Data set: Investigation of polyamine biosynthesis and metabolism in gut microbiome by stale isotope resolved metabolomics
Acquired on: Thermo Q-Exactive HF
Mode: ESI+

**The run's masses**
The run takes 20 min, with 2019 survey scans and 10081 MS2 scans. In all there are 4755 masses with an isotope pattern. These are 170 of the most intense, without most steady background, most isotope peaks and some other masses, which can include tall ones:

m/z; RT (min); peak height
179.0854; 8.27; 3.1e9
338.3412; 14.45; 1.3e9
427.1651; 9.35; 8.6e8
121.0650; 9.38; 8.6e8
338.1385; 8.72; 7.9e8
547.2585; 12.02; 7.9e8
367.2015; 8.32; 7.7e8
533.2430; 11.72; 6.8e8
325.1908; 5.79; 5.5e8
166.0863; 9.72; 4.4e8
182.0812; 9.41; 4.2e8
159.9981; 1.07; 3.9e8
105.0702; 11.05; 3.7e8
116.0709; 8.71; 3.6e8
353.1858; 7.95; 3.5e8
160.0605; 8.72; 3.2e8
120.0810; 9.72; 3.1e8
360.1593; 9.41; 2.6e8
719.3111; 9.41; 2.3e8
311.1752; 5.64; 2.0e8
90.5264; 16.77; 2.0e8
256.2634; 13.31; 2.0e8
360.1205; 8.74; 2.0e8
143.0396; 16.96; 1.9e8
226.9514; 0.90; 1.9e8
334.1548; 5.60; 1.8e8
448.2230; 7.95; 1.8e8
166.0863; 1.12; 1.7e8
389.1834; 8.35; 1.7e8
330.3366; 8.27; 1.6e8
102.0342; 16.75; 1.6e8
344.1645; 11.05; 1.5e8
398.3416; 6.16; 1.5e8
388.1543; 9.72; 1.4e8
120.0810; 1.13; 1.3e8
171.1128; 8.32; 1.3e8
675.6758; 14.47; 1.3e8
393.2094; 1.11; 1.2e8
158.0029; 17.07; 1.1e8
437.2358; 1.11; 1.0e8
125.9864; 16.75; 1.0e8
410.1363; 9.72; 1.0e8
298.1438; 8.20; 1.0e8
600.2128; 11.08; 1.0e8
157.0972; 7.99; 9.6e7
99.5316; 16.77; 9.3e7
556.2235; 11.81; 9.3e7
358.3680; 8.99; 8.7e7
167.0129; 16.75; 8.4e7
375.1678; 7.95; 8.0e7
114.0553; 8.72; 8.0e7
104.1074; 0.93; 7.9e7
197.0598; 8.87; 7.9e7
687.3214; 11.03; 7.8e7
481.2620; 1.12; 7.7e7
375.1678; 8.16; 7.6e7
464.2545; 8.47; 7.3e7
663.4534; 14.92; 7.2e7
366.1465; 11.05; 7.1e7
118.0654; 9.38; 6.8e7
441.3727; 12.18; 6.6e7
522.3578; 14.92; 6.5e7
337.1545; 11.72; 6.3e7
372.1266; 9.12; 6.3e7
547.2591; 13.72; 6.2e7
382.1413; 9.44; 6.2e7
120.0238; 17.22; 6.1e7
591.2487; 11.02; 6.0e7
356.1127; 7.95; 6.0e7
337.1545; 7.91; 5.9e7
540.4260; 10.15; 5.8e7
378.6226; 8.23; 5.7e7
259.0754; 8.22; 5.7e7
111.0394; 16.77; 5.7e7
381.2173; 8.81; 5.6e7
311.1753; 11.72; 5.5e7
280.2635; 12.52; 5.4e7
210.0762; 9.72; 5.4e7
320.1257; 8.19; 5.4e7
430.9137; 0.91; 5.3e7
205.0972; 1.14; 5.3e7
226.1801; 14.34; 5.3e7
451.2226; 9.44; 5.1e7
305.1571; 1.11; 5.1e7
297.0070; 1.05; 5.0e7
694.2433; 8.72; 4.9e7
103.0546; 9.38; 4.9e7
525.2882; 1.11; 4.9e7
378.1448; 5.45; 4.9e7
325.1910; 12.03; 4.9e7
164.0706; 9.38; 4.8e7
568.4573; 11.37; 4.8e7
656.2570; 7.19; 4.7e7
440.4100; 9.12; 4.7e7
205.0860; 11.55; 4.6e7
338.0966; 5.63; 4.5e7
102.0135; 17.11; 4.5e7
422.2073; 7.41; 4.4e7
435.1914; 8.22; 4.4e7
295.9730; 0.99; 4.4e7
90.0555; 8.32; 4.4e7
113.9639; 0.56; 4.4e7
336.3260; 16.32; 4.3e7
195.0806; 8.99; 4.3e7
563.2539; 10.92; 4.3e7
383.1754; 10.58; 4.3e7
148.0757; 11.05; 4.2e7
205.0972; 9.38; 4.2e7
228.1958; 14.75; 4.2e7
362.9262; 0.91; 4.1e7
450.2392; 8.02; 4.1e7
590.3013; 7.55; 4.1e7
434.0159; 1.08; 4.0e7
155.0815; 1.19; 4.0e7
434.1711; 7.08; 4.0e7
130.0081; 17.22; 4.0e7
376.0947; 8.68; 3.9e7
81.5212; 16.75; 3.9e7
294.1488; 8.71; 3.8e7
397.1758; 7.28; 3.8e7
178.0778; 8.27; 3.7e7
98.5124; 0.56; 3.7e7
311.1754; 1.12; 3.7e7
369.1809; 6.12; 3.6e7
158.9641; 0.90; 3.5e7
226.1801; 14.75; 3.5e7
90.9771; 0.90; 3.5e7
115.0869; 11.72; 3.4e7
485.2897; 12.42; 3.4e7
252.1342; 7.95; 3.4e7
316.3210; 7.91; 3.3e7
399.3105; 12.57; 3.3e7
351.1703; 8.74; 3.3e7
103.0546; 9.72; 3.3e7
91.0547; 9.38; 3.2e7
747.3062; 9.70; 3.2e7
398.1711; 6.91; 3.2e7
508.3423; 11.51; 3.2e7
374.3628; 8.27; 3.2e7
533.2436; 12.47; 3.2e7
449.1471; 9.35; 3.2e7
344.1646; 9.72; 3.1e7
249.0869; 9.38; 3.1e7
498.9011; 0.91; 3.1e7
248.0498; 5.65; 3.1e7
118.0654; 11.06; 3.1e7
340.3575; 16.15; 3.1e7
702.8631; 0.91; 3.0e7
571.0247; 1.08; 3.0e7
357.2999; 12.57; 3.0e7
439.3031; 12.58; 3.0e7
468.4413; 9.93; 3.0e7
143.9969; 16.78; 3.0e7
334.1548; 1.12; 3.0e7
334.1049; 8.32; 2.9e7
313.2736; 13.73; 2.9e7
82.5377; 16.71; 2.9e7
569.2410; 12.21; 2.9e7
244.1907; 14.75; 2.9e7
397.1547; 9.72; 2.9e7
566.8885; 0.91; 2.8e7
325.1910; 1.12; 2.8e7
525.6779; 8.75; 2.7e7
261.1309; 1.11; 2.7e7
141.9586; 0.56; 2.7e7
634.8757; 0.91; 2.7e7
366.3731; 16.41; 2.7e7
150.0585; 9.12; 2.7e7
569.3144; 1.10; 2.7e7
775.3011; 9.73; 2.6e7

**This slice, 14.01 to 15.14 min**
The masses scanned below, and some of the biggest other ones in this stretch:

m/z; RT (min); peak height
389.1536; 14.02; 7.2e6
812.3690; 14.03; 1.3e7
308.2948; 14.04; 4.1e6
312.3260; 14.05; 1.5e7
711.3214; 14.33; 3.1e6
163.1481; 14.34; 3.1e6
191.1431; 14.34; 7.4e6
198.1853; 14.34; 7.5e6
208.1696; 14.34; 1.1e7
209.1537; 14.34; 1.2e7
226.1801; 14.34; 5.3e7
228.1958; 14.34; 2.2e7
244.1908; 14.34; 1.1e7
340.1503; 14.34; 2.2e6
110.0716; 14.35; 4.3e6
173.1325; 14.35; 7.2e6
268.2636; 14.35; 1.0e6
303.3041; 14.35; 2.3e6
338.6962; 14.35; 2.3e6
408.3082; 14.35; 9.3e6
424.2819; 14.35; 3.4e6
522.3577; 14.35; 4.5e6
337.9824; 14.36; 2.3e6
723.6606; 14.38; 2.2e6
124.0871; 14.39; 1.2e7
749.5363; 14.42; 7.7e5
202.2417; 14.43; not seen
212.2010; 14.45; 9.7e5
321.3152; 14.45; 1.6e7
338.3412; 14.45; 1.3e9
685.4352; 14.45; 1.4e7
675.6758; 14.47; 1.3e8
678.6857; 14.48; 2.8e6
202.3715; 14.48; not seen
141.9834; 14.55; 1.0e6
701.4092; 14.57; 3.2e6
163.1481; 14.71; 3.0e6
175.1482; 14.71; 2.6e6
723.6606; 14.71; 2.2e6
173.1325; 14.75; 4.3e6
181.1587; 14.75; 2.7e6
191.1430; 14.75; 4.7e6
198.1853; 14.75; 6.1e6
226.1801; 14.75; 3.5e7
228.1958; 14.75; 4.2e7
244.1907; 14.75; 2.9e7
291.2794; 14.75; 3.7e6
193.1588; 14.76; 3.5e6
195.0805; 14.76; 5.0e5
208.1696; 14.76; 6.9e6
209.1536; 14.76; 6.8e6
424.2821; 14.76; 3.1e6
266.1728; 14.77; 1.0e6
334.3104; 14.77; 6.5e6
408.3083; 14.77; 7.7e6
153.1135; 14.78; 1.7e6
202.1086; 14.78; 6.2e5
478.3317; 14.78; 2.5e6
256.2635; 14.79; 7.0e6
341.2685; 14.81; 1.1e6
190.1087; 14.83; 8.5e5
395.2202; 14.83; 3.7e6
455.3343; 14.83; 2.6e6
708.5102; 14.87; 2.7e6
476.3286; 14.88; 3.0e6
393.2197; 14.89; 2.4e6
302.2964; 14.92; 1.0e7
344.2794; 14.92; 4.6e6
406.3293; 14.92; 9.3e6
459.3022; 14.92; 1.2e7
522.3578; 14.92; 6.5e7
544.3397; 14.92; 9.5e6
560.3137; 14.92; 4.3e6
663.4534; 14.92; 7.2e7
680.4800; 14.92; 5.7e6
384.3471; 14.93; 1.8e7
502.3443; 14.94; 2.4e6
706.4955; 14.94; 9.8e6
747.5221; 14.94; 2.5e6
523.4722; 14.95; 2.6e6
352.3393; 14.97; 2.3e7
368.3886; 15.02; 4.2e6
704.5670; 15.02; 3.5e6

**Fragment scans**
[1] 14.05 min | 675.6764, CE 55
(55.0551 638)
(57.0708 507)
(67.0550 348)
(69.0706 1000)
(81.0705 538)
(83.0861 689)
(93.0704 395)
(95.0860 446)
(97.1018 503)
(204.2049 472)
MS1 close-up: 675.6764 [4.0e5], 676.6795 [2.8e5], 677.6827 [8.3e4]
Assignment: Ion formula C44H87N2O2+; adduct and structure open. (p = 1.00).
Peak assignments: 55.0551: C4H7+; 57.0708: C4H9+; 67.0550: C5H7+; 69.0706: C5H9+; 81.0705: C6H9+; 83.0861: C6H11+; 93.0704: C7H9+; 95.0860: C7H11+; 97.1018: C7H13+

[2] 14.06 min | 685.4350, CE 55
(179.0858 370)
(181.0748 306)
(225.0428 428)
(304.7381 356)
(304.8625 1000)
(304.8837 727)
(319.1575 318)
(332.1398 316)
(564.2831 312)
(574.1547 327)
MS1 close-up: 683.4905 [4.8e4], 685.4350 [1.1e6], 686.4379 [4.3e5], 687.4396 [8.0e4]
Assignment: Ion formula C42H63NaO4P+; adduct and structure open. Another ion of the same compound would help confirm this. Some main peaks are unassigned, so the spectrum may be mixed.

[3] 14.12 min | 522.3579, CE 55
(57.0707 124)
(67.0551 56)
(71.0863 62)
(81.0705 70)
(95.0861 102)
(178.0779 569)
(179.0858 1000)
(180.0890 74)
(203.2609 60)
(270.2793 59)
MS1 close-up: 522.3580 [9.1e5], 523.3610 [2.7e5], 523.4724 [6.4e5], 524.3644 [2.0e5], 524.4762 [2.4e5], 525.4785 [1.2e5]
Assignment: Best ion formula, uncertain: C33H48NO4+. (p = 0.69).
Peak assignments: 57.0707: C4H9+; 67.0551: C5H7+; 71.0863: C5H11+; 81.0705: C6H9+; 95.0861: C7H11+; 178.0779: C14H10+•; 179.0858: C14H11+; 270.2793: C17H36NO+

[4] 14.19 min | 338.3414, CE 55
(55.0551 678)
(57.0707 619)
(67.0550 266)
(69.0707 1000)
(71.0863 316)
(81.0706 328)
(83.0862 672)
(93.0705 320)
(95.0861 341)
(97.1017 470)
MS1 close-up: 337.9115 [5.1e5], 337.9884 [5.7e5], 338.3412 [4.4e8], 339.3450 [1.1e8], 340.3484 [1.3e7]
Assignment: Ion C22H44NO+, likely [M+H]+ of C22H43NO; structure open. (p = 0.96). Likely class: Fatty Acyls.
Peak assignments: 55.0551: C4H7+; 57.0707: C4H9+; 67.0550: C5H7+; 69.0707: C5H9+; 71.0863: C5H11+; 81.0706: C6H9+; 83.0862: C6H11+; 93.0705: C7H9+; 95.0861: C7H11+; 97.1017: C7H13+

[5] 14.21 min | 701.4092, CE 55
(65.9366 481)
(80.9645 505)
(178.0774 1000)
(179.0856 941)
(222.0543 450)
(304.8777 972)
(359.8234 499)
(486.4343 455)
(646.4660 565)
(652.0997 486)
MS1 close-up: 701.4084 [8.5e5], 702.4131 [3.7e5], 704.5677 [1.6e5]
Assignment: Ion formula C42H63KO4P+; adduct and structure open. Another ion of the same compound would help confirm this. Some main peaks are unassigned, so the spectrum may be mixed.

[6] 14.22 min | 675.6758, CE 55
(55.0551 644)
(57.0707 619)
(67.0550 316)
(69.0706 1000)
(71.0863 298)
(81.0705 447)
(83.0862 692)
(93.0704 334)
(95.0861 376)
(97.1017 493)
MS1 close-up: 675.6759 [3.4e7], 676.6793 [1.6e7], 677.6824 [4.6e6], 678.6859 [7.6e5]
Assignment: Comes out with scan 4, and the two masses fit one molecule, C22H43NO, as [M+H]+ there and [2M+H]+ here. So this ion is probably C44H87N2O2+.
Peak assignments: 55.0551: C4H7+; 57.0707: C4H9+; 67.0550: C5H7+; 69.0706: C5H9+; 71.0863: C5H11+; 81.0705: C6H9+; 83.0862: C6H11+; 93.0704: C7H9+; 95.0861: C7H11+; 97.1017: C7H13+

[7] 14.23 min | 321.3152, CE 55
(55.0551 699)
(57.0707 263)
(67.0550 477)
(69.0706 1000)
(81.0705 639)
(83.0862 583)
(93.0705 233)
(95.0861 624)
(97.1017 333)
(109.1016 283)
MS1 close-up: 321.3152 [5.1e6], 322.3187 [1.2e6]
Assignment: Ion C22H41O+, likely [M+H-H2O]+ of C22H42O2; structure open. (p = 0.85). Likely class: Fatty Acyls.
Peak assignments: 55.0551: C4H7+; 57.0707: C4H9+; 67.0550: C5H7+; 69.0706: C5H9+; 81.0705: C6H9+; 83.0862: C6H11+; 93.0705: C7H9+; 95.0861: C7H11+; 97.1017: C7H13+; 109.1016: C8H13+

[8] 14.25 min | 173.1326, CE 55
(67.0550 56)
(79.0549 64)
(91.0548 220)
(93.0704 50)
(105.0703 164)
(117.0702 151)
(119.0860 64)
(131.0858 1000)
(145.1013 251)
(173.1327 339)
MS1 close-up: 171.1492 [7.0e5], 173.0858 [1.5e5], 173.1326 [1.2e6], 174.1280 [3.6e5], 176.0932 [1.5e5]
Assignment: Ion formula C13H17+; adduct and structure open. (p = 0.99).
Peak assignments: 67.0550: C5H7+; 79.0549: C6H7+ (loss of C7H10); 91.0548: C7H7+ (loss of C6H10); 93.0704: C7H9+ (loss of C6H8); 105.0703: C8H9+ (loss of C5H8); 117.0702: C9H9+ (loss of C4H8); 119.0860: C9H11+ (loss of C4H6); 131.0858: C10H11+ (loss of C3H6); 145.1013: C11H13+ (loss of C2H4); 173.1327: C13H17+ precursor

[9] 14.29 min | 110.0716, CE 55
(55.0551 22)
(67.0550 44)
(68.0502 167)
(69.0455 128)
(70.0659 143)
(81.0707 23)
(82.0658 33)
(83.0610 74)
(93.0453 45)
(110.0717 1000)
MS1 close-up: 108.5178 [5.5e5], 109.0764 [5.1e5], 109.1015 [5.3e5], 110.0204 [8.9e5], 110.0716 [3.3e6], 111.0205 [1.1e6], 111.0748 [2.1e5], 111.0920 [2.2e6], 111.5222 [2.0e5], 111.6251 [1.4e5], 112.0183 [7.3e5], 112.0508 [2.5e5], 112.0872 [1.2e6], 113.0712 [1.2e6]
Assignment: Ion formula C5H8N3+; adduct and structure open. (p = 1.00).
Peak assignments: 55.0551: C4H7+ (loss of CHN3); 68.0502: C4H6N+ (loss of CH2N2); 69.0455: C3H5N2+ (loss of C2H3N); 70.0659: C4H8N+ (loss of CN2); 83.0610: C4H7N2+ (loss of HCN); 93.0453: C5H5N2+ (loss of NH3); 110.0717: C5H8N3+ precursor

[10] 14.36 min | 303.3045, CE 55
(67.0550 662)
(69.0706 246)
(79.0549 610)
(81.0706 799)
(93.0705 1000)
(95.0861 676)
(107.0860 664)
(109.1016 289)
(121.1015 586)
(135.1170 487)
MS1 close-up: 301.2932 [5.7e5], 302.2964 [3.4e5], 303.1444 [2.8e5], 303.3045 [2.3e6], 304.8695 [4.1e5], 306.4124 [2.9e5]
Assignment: Ion formula C22H39+; adduct and structure open. (p = 0.98).
Peak assignments: 67.0550: C5H7+; 69.0706: C5H9+; 79.0549: C6H7+; 81.0706: C6H9+; 93.0705: C7H9+; 95.0861: C7H11+; 107.0860: C8H11+; 109.1016: C8H13+; 121.1015: C9H13+; 135.1170: C10H15+
Ranked candidates for C22H40O [M+H-H2O]+: 5% 2-ethyl-3-[(2Z,5Z)-octadeca-2,5-dienyl]oxirane, CCCCCCCCCCCCC=CCC=CCC1OC1CC; 3% CCC=CCC=CCC=CC(O)CCCCCCCCCCC (in silico); 3% 2-dodecyl-3-[(2Z,5Z)-octa-2,5-dienyl]oxirane, CCC=CCC=CCC1OC1CCCCCCCCCCCC; 89% not listed

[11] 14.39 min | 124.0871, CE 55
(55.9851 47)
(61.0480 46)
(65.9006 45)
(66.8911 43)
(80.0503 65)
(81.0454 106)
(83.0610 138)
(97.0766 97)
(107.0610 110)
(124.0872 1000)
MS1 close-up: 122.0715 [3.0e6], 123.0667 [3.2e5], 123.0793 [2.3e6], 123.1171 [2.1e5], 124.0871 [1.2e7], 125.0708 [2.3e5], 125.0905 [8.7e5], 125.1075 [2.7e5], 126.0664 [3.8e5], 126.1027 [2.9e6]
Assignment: Ion formula C6H10N3+; adduct and structure open. (p = 1.00).
Peak assignments: 80.0503: C5H6N+ (loss of CH4N2); 81.0454: C4H5N2+ (loss of C2H5N); 83.0610: C4H7N2+ (loss of C2H3N); 97.0766: C5H9N2+ (loss of HCN); 107.0610: C6H7N2+ (loss of NH3); 124.0872: C6H10N3+ precursor

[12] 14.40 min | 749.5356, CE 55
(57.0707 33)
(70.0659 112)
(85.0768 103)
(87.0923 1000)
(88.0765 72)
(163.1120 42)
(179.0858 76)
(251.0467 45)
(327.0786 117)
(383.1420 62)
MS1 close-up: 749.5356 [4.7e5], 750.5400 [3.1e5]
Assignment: Small ions: 88.0765 C4H10NO+, 87.0923 C4H11N2+, 85.0768 C4H9N2+, 70.0659 C4H8N+. No formula scored well. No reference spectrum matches.

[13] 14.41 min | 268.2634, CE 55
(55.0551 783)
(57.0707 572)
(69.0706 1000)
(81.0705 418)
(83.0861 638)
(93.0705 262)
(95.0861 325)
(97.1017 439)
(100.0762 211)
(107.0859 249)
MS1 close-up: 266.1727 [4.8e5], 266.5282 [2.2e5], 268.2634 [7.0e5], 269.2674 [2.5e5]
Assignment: Ion formula C17H34NO+; adduct and structure open. (p = 1.00).
Peak assignments: 55.0551: C4H7+; 57.0707: C4H9+; 69.0706: C5H9+; 81.0705: C6H9+; 83.0861: C6H11+; 93.0705: C7H9+; 95.0861: C7H11+; 97.1017: C7H13+; 100.0762: C5H10NO+; 107.0859: C8H11+

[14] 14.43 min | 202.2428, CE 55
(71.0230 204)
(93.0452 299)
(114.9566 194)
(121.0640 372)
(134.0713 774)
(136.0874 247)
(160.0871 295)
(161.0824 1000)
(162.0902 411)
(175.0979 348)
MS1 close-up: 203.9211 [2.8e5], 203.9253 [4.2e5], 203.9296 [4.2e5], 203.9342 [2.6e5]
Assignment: No formula scored well. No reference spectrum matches.

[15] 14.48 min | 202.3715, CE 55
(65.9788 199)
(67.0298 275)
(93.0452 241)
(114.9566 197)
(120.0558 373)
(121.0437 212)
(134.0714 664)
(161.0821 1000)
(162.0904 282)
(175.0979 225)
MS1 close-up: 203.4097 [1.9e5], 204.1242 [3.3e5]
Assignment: No formula scored well. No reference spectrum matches.

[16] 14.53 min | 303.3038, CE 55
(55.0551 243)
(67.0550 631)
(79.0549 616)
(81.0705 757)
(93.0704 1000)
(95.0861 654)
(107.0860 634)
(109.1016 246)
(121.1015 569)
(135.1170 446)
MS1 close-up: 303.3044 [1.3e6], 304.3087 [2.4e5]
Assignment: Ion formula C22H39+; adduct and structure open. (p = 0.98).
Peak assignments: 55.0551: C4H7+; 67.0550: C5H7+; 79.0549: C6H7+; 81.0705: C6H9+; 93.0704: C7H9+; 95.0861: C7H11+; 107.0860: C8H11+; 109.1016: C8H13+; 121.1015: C9H13+; 135.1170: C10H15+
Ranked candidates for C22H40O [M+H-H2O]+: 5% 2-ethyl-3-[(2Z,5Z)-octadeca-2,5-dienyl]oxirane, CCCCCCCCCCCCC=CCC=CCC1OC1CC; 3% CCC=CCC=CCC=CC(O)CCCCCCCCCCC (in silico); 3% 2-dodecyl-3-[(2Z,5Z)-octa-2,5-dienyl]oxirane, CCC=CCC=CCC1OC1CCCCCCCCCCCC; 89% not listed

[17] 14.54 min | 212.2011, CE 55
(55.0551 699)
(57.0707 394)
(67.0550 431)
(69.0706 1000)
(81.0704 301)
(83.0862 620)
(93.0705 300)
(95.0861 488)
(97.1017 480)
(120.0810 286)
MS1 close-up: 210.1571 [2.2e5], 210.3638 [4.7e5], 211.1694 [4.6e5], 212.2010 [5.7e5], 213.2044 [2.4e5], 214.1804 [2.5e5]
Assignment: Small ions: 97.1017 C7H13+, 95.0861 C7H11+, 83.0862 C6H11+, 81.0704 C6H9+, 69.0706 C5H9+. No formula scored well. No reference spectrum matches.

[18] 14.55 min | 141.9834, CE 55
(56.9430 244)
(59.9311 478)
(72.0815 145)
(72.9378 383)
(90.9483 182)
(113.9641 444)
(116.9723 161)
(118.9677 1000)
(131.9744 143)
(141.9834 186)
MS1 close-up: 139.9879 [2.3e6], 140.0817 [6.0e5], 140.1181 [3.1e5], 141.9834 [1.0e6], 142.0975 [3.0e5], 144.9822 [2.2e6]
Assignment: Reads as inorganic or metal-containing ion. (p = 0.80)

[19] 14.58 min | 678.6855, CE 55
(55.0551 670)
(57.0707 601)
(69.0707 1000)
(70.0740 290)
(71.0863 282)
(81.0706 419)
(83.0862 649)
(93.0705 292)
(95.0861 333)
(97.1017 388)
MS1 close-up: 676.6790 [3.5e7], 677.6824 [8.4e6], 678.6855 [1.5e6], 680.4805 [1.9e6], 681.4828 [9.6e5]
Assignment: Small ions: 97.1017 C7H13+, 95.0861 C7H11+, 93.0705 C7H9+, 83.0862 C6H11+, 81.0706 C6H9+. No formula scored well. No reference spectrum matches.

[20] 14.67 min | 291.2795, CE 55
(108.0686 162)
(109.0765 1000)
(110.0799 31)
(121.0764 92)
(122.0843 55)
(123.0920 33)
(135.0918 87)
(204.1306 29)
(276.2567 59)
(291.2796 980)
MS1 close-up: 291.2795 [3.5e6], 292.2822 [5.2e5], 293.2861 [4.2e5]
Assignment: Ion formula C19H35N2+; adduct and structure open. (p = 0.99).
Peak assignments: 108.0686: C6H8N2+•; 109.0765: C6H9N2+; 121.0764: C7H9N2+; 135.0918: C8H11N2+; 291.2796: C19H35N2+ precursor

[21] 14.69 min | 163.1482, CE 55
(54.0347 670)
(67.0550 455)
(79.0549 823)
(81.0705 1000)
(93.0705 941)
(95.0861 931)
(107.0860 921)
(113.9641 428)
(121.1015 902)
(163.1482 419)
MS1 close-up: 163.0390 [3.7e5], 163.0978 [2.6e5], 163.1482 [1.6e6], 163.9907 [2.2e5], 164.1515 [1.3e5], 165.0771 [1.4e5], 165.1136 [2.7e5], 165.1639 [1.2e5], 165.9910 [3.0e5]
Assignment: Ion formula C12H19+; adduct and structure open. (p = 1.00).
Peak assignments: 67.0550: C5H7+ (loss of C7H12); 79.0549: C6H7+ (loss of C6H12); 81.0705: C6H9+ (loss of C6H10); 93.0705: C7H9+ (loss of C5H10); 95.0861: C7H11+ (loss of C5H8); 107.0860: C8H11+ (loss of C4H8); 121.1015: C9H13+ (loss of C3H6); 163.1482: C12H19+ precursor

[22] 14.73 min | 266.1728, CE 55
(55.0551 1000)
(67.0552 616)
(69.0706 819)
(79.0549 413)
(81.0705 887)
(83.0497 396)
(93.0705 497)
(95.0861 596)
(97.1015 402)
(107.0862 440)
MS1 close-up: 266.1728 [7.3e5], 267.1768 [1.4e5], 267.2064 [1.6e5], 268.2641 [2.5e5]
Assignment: Ion formula C13H25NNaO3+; adduct and structure open. Another ion of the same compound would help confirm this. (p = 0.98).
Peak assignments: 55.0551: C4H7+; 67.0552: C5H7+; 69.0706: C5H9+; 79.0549: C6H7+; 81.0705: C6H9+; 83.0497: C5H7O+; 93.0705: C7H9+; 95.0861: C7H11+; 97.1015: C7H13+; 107.0862: C8H11+

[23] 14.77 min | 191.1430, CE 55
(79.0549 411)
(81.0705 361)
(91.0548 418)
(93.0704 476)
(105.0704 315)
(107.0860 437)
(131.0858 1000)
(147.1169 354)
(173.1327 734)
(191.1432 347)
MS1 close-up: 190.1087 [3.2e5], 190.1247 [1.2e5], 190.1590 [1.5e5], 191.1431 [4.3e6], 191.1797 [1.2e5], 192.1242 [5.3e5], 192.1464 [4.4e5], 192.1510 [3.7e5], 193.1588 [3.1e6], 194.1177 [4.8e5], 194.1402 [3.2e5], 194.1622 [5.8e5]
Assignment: Ion formula C13H19O+; adduct and structure open. (p = 1.00).
Peak assignments: 79.0549: C6H7+; 81.0705: C6H9+; 91.0548: C7H7+; 93.0704: C7H9+ (loss of C6H10O); 105.0704: C8H9+ (loss of C5H10O); 107.0860: C8H11+ (loss of C5H8O); 131.0858: C10H11+ (loss of C3H8O); 147.1169: C11H15+ (loss of C2H4O); 173.1327: C13H17+ (loss of H2O); 191.1432: C13H19O+ precursor

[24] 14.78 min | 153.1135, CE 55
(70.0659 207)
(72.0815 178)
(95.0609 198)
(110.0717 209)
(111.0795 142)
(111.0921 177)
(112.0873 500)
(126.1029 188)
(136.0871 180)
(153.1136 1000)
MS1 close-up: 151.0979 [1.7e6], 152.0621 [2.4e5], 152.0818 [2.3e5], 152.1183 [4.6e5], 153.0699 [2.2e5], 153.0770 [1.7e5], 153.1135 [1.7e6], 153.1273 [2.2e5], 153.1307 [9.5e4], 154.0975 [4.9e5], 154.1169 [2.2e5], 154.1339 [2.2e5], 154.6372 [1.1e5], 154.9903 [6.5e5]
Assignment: Ion formula C7H13N4+; adduct and structure open. (p = 0.99).
Peak assignments: 70.0659: C4H8N+ (loss of C3H5N3); 72.0815: C4H10N+ (loss of C3H3N3); 95.0609: C5H7N2+ (loss of C2H6N2); 110.0717: C5H8N3+ (loss of C2H5N); 111.0921: C6H11N2+ (loss of CH2N2); 112.0873: C5H10N3+ (loss of C2H3N); 126.1029: C6H12N3+ (loss of HCN); 136.0871: C7H10N3+ (loss of NH3); 153.1136: C7H13N4+ precursor

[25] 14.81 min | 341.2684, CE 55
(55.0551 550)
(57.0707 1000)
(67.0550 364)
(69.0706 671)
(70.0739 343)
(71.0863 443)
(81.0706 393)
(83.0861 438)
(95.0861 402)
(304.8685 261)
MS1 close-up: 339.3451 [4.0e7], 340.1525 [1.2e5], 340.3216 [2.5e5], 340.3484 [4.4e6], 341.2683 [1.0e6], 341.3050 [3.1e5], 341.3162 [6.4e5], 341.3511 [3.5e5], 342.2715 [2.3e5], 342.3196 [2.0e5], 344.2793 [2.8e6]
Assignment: Ion formula C20H37O4+; adduct and structure open. (p = 0.96).
Peak assignments: 55.0551: C4H7+; 57.0707: C4H9+; 67.0550: C5H7+; 69.0706: C5H9+; 71.0863: C5H11+; 81.0706: C6H9+; 83.0861: C6H11+; 95.0861: C7H11+

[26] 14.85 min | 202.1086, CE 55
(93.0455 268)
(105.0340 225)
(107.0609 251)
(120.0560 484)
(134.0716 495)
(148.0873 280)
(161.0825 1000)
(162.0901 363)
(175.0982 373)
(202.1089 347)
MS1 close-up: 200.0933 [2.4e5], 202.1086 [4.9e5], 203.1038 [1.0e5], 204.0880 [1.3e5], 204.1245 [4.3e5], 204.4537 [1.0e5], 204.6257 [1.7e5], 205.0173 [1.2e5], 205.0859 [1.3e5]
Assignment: Ion formula C10H12N5+; adduct and structure open. (p = 0.99).
Peak assignments: 93.0455: C5H5N2+; 107.0609: C6H7N2+ (loss of C4H5N3); 120.0560: C6H6N3+ (loss of C4H6N2); 134.0716: C7H8N3+ (loss of C3H4N2); 148.0873: C8H10N3+ (loss of C2H2N2); 161.0825: C8H9N4+ (loss of C2H3N); 162.0901: C8H10N4+•; 175.0982: C9H11N4+ (loss of HCN); 202.1089: C10H12N5+ precursor

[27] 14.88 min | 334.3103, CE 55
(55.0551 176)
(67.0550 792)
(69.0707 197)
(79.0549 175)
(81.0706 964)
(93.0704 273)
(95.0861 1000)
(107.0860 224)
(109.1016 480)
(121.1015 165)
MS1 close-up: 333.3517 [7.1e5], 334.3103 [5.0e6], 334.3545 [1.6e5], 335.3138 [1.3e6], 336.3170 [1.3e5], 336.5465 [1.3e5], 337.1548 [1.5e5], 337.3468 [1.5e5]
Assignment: Ion formula C22H40NO+; adduct and structure open. (p = 1.00). Likely class: Fatty Acyls.
Peak assignments: 55.0551: C4H7+; 67.0550: C5H7+; 69.0707: C5H9+; 79.0549: C6H7+; 81.0706: C6H9+; 93.0704: C7H9+; 95.0861: C7H11+; 107.0860: C8H11+; 109.1016: C8H13+; 121.1015: C9H13+

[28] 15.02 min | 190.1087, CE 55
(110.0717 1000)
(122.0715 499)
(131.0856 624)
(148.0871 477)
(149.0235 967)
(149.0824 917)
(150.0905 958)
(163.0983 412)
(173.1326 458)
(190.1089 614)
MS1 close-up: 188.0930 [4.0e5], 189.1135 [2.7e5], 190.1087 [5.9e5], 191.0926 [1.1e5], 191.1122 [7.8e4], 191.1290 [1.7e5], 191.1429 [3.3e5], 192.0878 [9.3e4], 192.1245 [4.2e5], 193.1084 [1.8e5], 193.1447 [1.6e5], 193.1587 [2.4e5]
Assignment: Best ion formula, uncertain: C9H12N5+. (p = 0.78).
Peak assignments: 110.0717: C5H8N3+ (loss of C4H4N2); 122.0715: C6H8N3+ (loss of C3H4N2); 148.0871: C8H10N3+ (loss of CH2N2); 149.0824: C7H9N4+ (loss of C2H3N); 150.0905: C7H10N4+•; 163.0983: C8H11N4+ (loss of HCN); 190.1089: C9H12N5+ precursor

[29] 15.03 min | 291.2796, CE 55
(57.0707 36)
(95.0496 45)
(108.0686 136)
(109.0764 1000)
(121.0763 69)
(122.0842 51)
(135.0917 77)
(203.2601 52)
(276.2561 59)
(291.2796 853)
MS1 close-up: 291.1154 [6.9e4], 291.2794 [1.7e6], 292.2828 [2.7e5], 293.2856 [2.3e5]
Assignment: Ion formula C19H35N2+; adduct and structure open. (p = 0.99).
Peak assignments: 108.0686: C6H8N2+•; 109.0764: C6H9N2+; 121.0763: C7H9N2+; 135.0917: C8H11N2+; 291.2796: C19H35N2+ precursor

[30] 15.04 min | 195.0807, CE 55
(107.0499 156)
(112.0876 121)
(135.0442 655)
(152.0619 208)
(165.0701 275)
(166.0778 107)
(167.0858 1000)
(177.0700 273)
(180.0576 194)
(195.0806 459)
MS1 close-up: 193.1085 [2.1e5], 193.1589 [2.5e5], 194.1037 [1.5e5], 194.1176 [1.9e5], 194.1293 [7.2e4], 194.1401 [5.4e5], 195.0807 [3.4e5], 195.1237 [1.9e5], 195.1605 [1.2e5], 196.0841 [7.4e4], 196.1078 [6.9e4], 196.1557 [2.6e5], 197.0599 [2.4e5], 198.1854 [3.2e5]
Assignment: Ion formula C14H11O+; adduct and structure open. (p = 1.00).
Peak assignments: 107.0499: C7H7O+ (loss of C7H4); 152.0619: C12H8+•; 165.0701: C13H9+ (loss of CH2O); 166.0778: C13H10+•; 167.0858: C13H11+ (loss of CO); 177.0700: C14H9+ (loss of H2O); 180.0576: C13H8O+•; 195.0806: C14H11O+ precursor

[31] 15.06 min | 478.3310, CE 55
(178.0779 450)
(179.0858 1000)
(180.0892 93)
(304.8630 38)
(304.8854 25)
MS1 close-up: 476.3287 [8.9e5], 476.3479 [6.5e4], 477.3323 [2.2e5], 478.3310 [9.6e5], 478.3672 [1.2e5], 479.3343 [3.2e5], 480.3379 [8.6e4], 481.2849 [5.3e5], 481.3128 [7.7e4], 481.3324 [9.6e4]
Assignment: Best ion formula, uncertain: C31H44NO3+. (p = 0.71).
Peak assignments: 178.0779: C14H10+•; 179.0858: C14H11+

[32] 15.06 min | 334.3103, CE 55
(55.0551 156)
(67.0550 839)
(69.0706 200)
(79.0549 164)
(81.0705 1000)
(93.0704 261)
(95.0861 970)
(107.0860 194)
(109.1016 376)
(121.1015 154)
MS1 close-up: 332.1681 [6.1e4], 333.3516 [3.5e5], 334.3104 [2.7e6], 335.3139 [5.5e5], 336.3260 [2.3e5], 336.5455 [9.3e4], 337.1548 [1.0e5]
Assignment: Ion formula C22H40NO+; adduct and structure open. (p = 1.00). Likely class: Fatty Acyls.
Peak assignments: 55.0551: C4H7+; 67.0550: C5H7+; 69.0706: C5H9+; 79.0549: C6H7+; 81.0705: C6H9+; 93.0704: C7H9+; 95.0861: C7H11+; 107.0860: C8H11+; 109.1016: C8H13+; 121.1015: C9H13+

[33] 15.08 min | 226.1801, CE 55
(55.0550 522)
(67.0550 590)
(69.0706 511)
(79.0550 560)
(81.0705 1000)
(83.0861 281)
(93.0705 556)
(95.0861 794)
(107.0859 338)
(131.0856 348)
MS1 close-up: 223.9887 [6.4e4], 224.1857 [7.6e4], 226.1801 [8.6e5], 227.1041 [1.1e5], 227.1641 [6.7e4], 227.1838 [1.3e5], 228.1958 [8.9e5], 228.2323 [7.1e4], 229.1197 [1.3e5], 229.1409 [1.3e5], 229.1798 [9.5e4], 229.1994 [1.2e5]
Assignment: Ion formula C13H24NO2+; adduct and structure open. (p = 1.00).
Peak assignments: 55.0550: C4H7+; 67.0550: C5H7+; 69.0706: C5H9+; 79.0550: C6H7+; 81.0705: C6H9+; 83.0861: C6H11+; 93.0705: C7H9+; 95.0861: C7H11+; 107.0859: C8H11+; 131.0856: C10H11+

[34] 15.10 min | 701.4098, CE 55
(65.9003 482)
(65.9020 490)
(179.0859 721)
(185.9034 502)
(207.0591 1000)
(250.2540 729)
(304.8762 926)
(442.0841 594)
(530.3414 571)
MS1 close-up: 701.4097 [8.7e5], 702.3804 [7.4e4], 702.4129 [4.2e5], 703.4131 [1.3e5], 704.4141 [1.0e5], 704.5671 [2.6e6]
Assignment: Best ion formula, uncertain: C42H63KO4P+. Another ion of the same compound would help confirm this. Some main peaks are unassigned, so the spectrum may be mixed.

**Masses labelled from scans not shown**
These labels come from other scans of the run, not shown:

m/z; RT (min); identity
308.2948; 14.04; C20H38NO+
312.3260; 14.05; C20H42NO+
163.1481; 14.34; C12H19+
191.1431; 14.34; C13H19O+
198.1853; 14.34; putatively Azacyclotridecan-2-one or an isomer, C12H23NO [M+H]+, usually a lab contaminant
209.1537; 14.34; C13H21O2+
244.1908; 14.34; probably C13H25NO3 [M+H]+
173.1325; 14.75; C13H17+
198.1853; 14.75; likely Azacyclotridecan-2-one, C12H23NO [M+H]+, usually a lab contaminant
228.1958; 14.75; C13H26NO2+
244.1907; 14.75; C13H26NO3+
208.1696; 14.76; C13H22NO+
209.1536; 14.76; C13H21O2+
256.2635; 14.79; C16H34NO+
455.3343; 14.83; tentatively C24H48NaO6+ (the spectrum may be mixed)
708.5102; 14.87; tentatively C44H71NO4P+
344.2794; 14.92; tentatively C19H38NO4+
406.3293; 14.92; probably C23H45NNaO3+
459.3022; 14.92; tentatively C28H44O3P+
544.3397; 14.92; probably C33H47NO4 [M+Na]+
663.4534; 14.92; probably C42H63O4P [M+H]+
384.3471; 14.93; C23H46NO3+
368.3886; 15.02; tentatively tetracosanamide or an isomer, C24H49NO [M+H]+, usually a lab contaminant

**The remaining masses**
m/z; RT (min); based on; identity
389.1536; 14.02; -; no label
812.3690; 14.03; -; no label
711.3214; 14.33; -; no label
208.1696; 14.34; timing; probably [M+H-2H2O]+ of the molecule that gives 244.1908 (C13H25NO3)
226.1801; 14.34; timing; probably [M+H-H2O]+ of the molecule that gives 244.1908 (C13H25NO3)
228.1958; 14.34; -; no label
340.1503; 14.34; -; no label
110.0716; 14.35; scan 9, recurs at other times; C5H8N3+ (perhaps background, or a peak's tail)
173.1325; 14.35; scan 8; C13H17+
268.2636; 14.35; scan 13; C17H34NO+
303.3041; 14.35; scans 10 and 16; C22H39+
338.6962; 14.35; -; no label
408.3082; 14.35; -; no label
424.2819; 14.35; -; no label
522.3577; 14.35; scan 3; tentatively C33H48NO4+
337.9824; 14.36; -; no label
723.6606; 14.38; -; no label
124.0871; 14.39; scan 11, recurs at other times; C6H10N3+ (perhaps background, or a peak's tail)
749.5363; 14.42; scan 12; no label
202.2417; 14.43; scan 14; no label
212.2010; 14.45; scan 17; no label
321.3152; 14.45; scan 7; probably C22H42O2 [M+H-H2O]+
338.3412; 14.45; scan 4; probably C22H43NO [M+H]+
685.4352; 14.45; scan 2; probably C42H63NaO4P+ (the spectrum may be mixed)
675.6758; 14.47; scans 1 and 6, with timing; probably [2M+H]+ of the molecule that gives 338.3412 (C22H43NO)
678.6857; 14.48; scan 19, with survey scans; probably an isotope peak of 675.6758
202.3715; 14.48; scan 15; no label
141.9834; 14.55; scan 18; probably an inorganic or metal-containing ion
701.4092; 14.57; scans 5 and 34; probably C42H63KO4P+ (the spectrum may be mixed)
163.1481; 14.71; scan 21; C12H19+
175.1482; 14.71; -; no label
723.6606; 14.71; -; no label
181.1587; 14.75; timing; probably [M+H-NH3]+ of the molecule that gives 198.1853 (likely Azacyclotridecan-2-one), usually a lab contaminant
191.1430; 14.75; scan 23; C13H19O+
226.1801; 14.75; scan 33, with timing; probably [M+H-H2O]+ of the molecule that gives 244.1907 (C13H25NO3)
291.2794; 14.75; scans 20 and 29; C19H35N2+
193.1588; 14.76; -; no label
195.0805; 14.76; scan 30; C14H11O+
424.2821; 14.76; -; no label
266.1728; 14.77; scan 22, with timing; probably [M+Na]+ of the molecule that gives 244.1907 (C13H25NO3)
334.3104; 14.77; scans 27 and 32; C22H40NO+
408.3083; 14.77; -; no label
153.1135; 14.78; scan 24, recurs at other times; C7H13N4+ (perhaps background, or a peak's tail)
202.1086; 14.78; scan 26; C10H12N5+
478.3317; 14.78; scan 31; tentatively C31H44NO3+
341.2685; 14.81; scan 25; C20H37O4+
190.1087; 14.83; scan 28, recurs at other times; tentatively C9H12N5+ (perhaps background, or a peak's tail)
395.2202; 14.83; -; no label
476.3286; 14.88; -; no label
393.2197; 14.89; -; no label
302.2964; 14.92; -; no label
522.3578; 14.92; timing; probably [M+H]+ of the molecule that gives 544.3397 (C33H47NO4)
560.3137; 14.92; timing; probably [M+K]+ of the molecule that gives 544.3397 (C33H47NO4)
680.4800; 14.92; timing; probably [M+NH4]+ of the molecule that gives 663.4534 (C42H63O4P)
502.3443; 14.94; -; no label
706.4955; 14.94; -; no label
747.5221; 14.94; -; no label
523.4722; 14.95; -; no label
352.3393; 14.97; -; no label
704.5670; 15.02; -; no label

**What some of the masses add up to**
- At 14.34 min, 3 masses probably come from one molecule, C13H25NO3: 244.1908 [M+H]+, 226.1801 [M+H-H2O]+ and 208.1696 [M+H-2H2O]+.
- At 14.45 min, 2 masses probably come from one molecule, C22H43NO: 338.3412 [M+H]+ and 675.6758 [2M+H]+.
- At 14.75 min, 2 masses probably come from one molecule, likely Azacyclotridecan-2-one (C12H23NO), usually a lab contaminant: 198.1853 [M+H]+ and 181.1587 [M+H-NH3]+.
- At 14.75 min, 3 masses probably come from one molecule, C13H25NO3: 244.1907 [M+H]+, 266.1728 [M+Na]+ and 226.1801 [M+H-H2O]+.
- At 14.92 min, 2 masses probably come from one molecule, C42H63O4P: 663.4534 [M+H]+ and 680.4800 [M+NH4]+.
- At 14.92 min, 3 masses probably come from one molecule, C33H47NO4: 544.3397 [M+Na]+, 522.3578 [M+H]+ and 560.3137 [M+K]+.